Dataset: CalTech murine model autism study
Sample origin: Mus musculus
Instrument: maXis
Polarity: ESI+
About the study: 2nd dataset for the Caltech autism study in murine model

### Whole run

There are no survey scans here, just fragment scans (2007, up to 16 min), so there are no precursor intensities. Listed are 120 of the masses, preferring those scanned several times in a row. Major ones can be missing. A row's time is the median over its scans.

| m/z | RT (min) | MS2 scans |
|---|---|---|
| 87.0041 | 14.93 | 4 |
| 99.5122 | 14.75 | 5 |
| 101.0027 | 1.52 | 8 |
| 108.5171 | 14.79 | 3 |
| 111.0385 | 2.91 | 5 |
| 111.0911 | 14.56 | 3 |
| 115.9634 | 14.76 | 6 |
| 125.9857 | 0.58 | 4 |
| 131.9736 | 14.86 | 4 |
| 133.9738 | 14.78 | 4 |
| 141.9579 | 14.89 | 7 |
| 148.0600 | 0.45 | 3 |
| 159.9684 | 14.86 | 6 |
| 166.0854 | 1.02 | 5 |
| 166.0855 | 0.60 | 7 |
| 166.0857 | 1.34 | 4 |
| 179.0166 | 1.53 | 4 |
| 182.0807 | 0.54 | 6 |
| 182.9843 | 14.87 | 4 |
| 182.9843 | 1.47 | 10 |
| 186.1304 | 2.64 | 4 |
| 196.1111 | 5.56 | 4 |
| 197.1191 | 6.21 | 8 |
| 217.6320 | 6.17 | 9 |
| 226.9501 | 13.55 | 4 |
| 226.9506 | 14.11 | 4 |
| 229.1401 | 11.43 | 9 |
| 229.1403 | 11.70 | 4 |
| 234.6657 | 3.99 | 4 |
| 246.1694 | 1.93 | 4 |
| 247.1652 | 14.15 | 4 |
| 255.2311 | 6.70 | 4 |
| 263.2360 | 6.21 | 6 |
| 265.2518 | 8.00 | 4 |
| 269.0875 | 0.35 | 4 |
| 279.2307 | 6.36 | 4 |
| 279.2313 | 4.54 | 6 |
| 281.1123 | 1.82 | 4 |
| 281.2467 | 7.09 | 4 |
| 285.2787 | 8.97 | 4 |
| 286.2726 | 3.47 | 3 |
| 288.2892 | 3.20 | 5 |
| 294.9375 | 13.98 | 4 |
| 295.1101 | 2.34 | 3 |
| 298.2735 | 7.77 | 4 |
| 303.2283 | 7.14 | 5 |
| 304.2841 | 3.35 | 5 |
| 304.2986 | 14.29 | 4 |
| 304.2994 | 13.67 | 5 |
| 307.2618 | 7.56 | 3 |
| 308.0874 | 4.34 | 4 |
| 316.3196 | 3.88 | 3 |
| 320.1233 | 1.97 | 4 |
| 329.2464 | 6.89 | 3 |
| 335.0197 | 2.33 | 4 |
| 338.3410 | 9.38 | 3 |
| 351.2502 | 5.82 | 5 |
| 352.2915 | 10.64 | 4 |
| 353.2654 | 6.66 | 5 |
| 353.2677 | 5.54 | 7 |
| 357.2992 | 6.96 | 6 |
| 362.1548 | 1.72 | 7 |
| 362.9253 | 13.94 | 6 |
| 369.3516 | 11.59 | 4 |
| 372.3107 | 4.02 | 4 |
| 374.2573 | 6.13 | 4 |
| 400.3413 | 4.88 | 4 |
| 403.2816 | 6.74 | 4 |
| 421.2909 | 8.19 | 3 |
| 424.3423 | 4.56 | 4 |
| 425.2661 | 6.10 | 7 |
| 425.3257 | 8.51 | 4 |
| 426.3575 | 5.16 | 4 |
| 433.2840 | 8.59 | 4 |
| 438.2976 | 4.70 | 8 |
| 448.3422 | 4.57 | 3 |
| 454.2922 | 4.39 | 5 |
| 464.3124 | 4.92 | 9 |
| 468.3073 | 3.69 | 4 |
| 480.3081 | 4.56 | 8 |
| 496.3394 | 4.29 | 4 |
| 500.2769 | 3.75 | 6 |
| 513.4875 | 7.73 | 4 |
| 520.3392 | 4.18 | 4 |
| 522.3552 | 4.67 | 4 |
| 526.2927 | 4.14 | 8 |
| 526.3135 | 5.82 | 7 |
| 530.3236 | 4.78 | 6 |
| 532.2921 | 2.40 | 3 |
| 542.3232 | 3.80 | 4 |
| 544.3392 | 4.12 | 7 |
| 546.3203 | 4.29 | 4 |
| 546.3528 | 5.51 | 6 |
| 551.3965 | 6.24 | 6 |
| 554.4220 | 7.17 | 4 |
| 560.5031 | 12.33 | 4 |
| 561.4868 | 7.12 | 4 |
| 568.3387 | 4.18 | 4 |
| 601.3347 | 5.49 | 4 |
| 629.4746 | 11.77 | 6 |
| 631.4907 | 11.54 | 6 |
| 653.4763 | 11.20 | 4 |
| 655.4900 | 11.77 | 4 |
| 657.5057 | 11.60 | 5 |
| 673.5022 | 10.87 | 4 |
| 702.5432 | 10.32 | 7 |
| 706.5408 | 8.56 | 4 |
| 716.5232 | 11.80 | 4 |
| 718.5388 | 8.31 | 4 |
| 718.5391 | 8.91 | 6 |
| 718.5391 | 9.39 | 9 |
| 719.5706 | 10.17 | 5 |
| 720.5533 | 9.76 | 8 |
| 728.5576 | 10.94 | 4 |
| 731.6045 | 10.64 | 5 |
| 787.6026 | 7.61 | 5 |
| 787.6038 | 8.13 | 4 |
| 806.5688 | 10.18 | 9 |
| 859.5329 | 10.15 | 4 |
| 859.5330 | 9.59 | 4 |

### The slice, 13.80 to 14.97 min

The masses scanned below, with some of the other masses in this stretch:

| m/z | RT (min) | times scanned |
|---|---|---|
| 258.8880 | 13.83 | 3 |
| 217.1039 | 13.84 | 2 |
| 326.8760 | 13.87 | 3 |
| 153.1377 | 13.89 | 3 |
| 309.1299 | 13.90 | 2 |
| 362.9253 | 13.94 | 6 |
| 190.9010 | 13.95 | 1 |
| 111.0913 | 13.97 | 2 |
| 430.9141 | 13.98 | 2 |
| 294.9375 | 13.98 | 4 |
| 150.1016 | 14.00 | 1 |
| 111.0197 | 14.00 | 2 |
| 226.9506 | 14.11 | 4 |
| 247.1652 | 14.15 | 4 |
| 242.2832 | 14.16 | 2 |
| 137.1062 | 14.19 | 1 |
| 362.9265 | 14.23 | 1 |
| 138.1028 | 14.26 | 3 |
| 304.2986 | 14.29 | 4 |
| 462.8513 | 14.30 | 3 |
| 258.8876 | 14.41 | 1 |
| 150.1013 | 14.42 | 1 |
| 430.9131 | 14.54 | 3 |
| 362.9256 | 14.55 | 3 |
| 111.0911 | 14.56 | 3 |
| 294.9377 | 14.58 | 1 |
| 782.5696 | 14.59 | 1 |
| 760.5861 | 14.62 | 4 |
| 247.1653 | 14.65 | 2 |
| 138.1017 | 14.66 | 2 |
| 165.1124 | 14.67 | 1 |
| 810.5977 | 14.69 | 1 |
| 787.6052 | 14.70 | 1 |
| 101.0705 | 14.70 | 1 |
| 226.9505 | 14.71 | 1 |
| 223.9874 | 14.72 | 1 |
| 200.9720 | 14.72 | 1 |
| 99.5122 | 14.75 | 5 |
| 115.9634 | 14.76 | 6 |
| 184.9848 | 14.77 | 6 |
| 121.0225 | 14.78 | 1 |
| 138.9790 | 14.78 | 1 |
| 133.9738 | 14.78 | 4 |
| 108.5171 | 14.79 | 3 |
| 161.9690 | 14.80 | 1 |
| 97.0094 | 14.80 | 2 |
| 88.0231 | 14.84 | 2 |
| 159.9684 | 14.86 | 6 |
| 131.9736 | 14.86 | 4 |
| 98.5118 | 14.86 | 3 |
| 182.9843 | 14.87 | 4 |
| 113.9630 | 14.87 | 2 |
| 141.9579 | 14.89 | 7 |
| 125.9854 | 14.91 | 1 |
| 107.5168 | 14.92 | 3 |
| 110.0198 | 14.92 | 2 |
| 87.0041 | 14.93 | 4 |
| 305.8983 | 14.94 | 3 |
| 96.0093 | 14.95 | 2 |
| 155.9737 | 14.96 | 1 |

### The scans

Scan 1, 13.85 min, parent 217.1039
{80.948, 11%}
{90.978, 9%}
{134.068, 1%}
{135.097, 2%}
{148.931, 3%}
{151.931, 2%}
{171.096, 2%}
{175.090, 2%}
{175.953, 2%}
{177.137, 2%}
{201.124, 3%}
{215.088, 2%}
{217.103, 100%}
Likely inorganic or metal-containing ion. A better scan would help confirm this. Confidence 0.78.

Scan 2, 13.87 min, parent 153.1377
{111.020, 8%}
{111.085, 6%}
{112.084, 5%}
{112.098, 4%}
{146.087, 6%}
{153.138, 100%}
Best ion formula, uncertain: C9H17N2+. A better scan would help confirm this.

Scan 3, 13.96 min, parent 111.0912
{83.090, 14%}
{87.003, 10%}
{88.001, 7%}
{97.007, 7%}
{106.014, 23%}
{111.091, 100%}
Ion formula C6H11N2+; adduct and structure open.

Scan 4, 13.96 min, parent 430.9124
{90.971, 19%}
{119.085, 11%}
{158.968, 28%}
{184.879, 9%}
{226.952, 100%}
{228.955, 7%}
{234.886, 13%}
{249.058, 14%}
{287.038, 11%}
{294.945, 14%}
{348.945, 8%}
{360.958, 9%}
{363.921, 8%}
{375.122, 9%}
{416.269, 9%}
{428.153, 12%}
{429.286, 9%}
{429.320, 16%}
Likely salt cluster ion. A better scan would help confirm this. Confidence 0.71.

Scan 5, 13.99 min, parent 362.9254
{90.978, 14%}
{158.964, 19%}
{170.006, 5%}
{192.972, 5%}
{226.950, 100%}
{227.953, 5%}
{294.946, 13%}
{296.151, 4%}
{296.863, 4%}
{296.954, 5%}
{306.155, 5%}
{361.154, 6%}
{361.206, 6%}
Likely salt cluster ion. Confidence 0.80.

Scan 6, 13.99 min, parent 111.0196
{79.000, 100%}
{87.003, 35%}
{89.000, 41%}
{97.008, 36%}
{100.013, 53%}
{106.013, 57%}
Best ion formula, uncertain: C2H8O3P+. A better scan would help confirm this.

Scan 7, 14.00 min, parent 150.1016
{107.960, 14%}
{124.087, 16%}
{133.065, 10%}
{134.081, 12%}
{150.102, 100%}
Best ion formula, uncertain: C8H12N3+.

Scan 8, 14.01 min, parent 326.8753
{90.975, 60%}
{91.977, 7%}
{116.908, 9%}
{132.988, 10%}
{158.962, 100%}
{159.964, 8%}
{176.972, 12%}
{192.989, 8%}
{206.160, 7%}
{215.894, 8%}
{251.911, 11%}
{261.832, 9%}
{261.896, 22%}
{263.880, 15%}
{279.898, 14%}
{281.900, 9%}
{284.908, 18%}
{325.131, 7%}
Likely inorganic or metal-containing ion. A better scan would help confirm this. Confidence 0.69.

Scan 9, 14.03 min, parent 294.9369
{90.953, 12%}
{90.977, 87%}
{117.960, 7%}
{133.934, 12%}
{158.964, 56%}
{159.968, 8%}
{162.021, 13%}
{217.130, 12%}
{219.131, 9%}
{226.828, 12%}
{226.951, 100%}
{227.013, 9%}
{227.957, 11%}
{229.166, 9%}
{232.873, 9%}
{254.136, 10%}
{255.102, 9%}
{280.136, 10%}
Likely salt cluster ion. Confidence 0.80.

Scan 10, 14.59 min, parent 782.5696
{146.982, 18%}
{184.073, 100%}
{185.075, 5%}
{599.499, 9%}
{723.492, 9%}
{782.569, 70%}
[M+Na]+ of C42H82NO8P. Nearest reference: PC 34:1; the fit is partial. Belongs to phosphatidylcholine.
Assigned peaks:
- 782.569 C42H82NNaO8P+ (precursor)
- 723.492 C39H73NaO8P+ loss of C3H9N
- 146.982 C2H5NaO4P+

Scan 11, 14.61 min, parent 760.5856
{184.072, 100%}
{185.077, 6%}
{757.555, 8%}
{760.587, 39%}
C42H83NO8P+; most likely C42H82NO8P as [M+H]+. No structure assigned. Confidence 0.97. Likely class: Glycerophospholipids.
Assigned peaks:
- 760.587 C42H83NO8P+ (precursor)
- 184.072 C5H15NO4P+

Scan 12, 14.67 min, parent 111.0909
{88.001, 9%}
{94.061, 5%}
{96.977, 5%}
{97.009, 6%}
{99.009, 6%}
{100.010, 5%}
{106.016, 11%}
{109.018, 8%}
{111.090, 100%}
Best ion formula, uncertain: C6H11N2+. A better scan would help confirm this.

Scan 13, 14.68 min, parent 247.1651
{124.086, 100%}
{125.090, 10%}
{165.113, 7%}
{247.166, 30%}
Best ion formula, uncertain: C12H19N6+. A better scan would help confirm this. Confidence 0.81.
Assigned peaks:
- 247.166 C12H19N6+ (precursor)
- 165.113 C8H13N4+ loss of C4H6N2
- 124.086 C6H10N3+

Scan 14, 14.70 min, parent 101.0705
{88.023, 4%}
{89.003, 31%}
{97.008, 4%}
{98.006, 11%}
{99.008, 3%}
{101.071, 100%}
Best ion formula, uncertain: C4H9N2O+. A better scan would help confirm this.

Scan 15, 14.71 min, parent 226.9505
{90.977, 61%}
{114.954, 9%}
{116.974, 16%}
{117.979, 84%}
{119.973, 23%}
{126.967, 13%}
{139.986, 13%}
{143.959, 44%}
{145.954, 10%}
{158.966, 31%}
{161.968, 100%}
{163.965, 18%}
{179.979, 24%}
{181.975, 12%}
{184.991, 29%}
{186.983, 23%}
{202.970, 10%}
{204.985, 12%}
Likely salt cluster ion. A better scan would help confirm this. Confidence 0.78.

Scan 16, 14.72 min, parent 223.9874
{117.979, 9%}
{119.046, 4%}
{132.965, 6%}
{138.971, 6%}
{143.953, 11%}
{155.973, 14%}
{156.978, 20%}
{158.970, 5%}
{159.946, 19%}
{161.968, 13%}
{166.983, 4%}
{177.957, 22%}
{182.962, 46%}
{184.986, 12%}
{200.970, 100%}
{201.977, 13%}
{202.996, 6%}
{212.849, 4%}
Likely inorganic or metal-containing ion. A better scan would help confirm this. Confidence 0.78.

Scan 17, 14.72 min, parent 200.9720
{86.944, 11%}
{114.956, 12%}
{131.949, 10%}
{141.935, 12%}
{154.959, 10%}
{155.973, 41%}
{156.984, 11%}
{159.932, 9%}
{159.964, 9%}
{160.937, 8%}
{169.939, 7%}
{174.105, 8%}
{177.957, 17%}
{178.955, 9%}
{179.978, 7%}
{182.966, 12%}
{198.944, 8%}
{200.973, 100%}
Best ion formula, uncertain: C9H3ClNaO2+. A better scan would help confirm this.

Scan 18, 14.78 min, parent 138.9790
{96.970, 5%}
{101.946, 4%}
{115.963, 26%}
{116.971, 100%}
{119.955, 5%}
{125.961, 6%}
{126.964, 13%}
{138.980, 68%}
Likely inorganic or metal-containing ion. Confidence 0.80.

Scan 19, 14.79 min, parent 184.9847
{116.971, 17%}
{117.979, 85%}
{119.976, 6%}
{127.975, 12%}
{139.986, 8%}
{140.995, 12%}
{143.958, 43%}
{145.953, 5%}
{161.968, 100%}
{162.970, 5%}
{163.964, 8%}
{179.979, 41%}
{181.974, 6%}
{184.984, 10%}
Likely inorganic or metal-containing ion. Confidence 0.80.

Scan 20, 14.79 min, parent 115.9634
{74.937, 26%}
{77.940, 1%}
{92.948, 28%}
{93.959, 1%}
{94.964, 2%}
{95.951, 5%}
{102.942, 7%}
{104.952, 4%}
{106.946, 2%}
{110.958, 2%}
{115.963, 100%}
Likely inorganic or metal-containing ion. A better scan would help confirm this. Confidence 0.78.

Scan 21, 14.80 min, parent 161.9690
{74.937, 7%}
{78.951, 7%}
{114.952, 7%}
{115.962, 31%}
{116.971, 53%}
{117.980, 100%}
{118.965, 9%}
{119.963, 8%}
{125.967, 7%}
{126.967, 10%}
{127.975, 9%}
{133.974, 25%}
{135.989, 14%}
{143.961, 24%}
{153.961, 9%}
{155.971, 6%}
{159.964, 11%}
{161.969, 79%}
Likely inorganic or metal-containing ion. Confidence 0.80.

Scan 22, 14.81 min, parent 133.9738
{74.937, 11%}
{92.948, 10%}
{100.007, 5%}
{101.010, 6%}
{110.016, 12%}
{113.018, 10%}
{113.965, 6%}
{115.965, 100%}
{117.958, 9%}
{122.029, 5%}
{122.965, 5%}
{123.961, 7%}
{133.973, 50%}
Likely inorganic or metal-containing ion. Confidence 0.80.

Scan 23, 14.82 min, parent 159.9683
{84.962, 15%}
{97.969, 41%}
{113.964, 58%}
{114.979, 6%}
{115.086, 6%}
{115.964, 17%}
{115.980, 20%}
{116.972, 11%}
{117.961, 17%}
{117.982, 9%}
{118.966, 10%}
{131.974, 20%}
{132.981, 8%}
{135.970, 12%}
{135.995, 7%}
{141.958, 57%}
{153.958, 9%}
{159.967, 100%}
Losses from the precursor: H2O to 141.958, CO to 131.974, CH2O2 to 113.964. No formula scored well. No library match.

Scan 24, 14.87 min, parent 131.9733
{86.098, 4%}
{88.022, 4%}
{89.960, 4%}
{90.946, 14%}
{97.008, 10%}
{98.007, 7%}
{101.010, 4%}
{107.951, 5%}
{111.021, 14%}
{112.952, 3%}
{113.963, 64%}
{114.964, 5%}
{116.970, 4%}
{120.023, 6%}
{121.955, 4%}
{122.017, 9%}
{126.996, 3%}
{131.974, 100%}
Likely inorganic or metal-containing ion. Confidence 0.80.

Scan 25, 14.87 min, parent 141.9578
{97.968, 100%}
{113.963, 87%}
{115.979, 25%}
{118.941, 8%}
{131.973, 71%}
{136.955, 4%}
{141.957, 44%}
Likely inorganic or metal-containing ion. Confidence 0.80.

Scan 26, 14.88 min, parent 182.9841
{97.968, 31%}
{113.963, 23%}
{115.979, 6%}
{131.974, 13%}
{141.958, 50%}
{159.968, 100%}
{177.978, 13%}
Likely inorganic or metal-containing ion. Confidence 0.80.

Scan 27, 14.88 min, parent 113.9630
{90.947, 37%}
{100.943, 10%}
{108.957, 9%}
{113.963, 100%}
Likely inorganic or metal-containing ion. Confidence 0.80.

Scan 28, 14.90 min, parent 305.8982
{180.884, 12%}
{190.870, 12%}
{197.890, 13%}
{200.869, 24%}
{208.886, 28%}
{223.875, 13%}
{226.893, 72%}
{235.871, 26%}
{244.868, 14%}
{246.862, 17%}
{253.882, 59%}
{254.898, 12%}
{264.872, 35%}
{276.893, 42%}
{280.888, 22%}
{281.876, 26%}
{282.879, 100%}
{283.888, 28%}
Likely inorganic or metal-containing ion. Confidence 0.80.

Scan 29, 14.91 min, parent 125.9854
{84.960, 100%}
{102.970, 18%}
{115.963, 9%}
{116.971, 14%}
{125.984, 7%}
Likely inorganic or metal-containing ion. Confidence 0.80.

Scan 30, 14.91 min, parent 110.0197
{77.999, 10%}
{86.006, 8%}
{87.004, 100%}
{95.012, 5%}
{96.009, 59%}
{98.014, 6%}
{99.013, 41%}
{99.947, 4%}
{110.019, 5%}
Likely inorganic or metal-containing ion. A better scan would help confirm this. Confidence 0.80.

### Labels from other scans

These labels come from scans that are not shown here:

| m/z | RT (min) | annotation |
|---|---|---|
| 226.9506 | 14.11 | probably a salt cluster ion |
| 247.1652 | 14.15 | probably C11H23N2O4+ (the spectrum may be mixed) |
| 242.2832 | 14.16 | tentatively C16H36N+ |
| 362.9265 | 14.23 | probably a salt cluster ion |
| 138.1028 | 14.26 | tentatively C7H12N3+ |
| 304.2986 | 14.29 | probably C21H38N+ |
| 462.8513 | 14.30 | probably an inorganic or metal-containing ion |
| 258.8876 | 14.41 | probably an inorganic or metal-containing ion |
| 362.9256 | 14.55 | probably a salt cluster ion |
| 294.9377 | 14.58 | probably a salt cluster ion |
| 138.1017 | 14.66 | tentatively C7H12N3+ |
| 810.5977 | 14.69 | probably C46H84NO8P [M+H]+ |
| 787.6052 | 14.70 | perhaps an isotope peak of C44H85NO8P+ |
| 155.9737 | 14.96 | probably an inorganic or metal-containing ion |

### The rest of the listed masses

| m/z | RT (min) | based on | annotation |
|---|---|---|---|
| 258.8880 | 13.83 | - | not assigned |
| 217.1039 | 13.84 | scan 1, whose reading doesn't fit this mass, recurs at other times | not assigned (perhaps background, or a peak's tail) |
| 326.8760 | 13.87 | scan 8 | probably an inorganic or metal-containing ion |
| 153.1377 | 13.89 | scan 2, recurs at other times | tentatively C9H17N2+ (perhaps background, or a peak's tail) |
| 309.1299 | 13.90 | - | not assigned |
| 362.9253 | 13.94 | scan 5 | probably a salt cluster ion |
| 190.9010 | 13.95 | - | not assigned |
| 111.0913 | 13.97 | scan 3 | probably C6H11N2+ |
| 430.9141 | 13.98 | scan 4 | probably a salt cluster ion |
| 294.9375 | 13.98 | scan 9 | probably a salt cluster ion |
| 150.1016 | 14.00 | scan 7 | tentatively C8H12N3+ |
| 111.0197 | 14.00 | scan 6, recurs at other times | tentatively C2H8O3P+ (perhaps background, or a peak's tail) |
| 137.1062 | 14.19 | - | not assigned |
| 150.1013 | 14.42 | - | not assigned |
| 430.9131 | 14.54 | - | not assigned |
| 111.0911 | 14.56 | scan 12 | tentatively C6H11N2+ |
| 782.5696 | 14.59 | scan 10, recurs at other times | tentatively PC 34:1 or an isomer, C42H82NO8P [M+Na]+ (perhaps background, or a peak's tail) |
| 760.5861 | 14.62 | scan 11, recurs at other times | probably C42H82NO8P [M+H]+ (perhaps background, or a peak's tail) |
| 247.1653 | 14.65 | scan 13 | tentatively C12H19N6+ |
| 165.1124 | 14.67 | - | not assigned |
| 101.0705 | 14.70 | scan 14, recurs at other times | tentatively C4H9N2O+ (perhaps background, or a peak's tail) |
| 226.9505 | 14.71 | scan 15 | probably a salt cluster ion |
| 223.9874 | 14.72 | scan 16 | probably an inorganic or metal-containing ion |
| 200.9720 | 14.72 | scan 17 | tentatively C9H3ClNaO2+ |
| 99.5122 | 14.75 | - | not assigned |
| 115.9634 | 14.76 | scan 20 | probably an inorganic or metal-containing ion |
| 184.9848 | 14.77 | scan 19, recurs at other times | probably an inorganic or metal-containing ion (perhaps background, or a peak's tail) |
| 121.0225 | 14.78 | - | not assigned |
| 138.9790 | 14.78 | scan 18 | probably an inorganic or metal-containing ion |
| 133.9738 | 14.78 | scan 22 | probably an inorganic or metal-containing ion |
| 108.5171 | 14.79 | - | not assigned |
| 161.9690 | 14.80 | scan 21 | probably an inorganic or metal-containing ion |
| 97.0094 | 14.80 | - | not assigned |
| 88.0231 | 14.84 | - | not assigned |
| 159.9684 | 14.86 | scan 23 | not assigned |
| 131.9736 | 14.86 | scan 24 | probably an inorganic or metal-containing ion |
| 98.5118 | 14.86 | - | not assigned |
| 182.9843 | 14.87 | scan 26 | probably an inorganic or metal-containing ion |
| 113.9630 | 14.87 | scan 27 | probably an inorganic or metal-containing ion |
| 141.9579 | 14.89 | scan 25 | probably an inorganic or metal-containing ion |
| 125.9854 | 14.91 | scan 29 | probably an inorganic or metal-containing ion |
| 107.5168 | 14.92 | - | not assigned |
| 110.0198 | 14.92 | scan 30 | probably an inorganic or metal-containing ion |
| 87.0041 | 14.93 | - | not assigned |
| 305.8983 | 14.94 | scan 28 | probably an inorganic or metal-containing ion |
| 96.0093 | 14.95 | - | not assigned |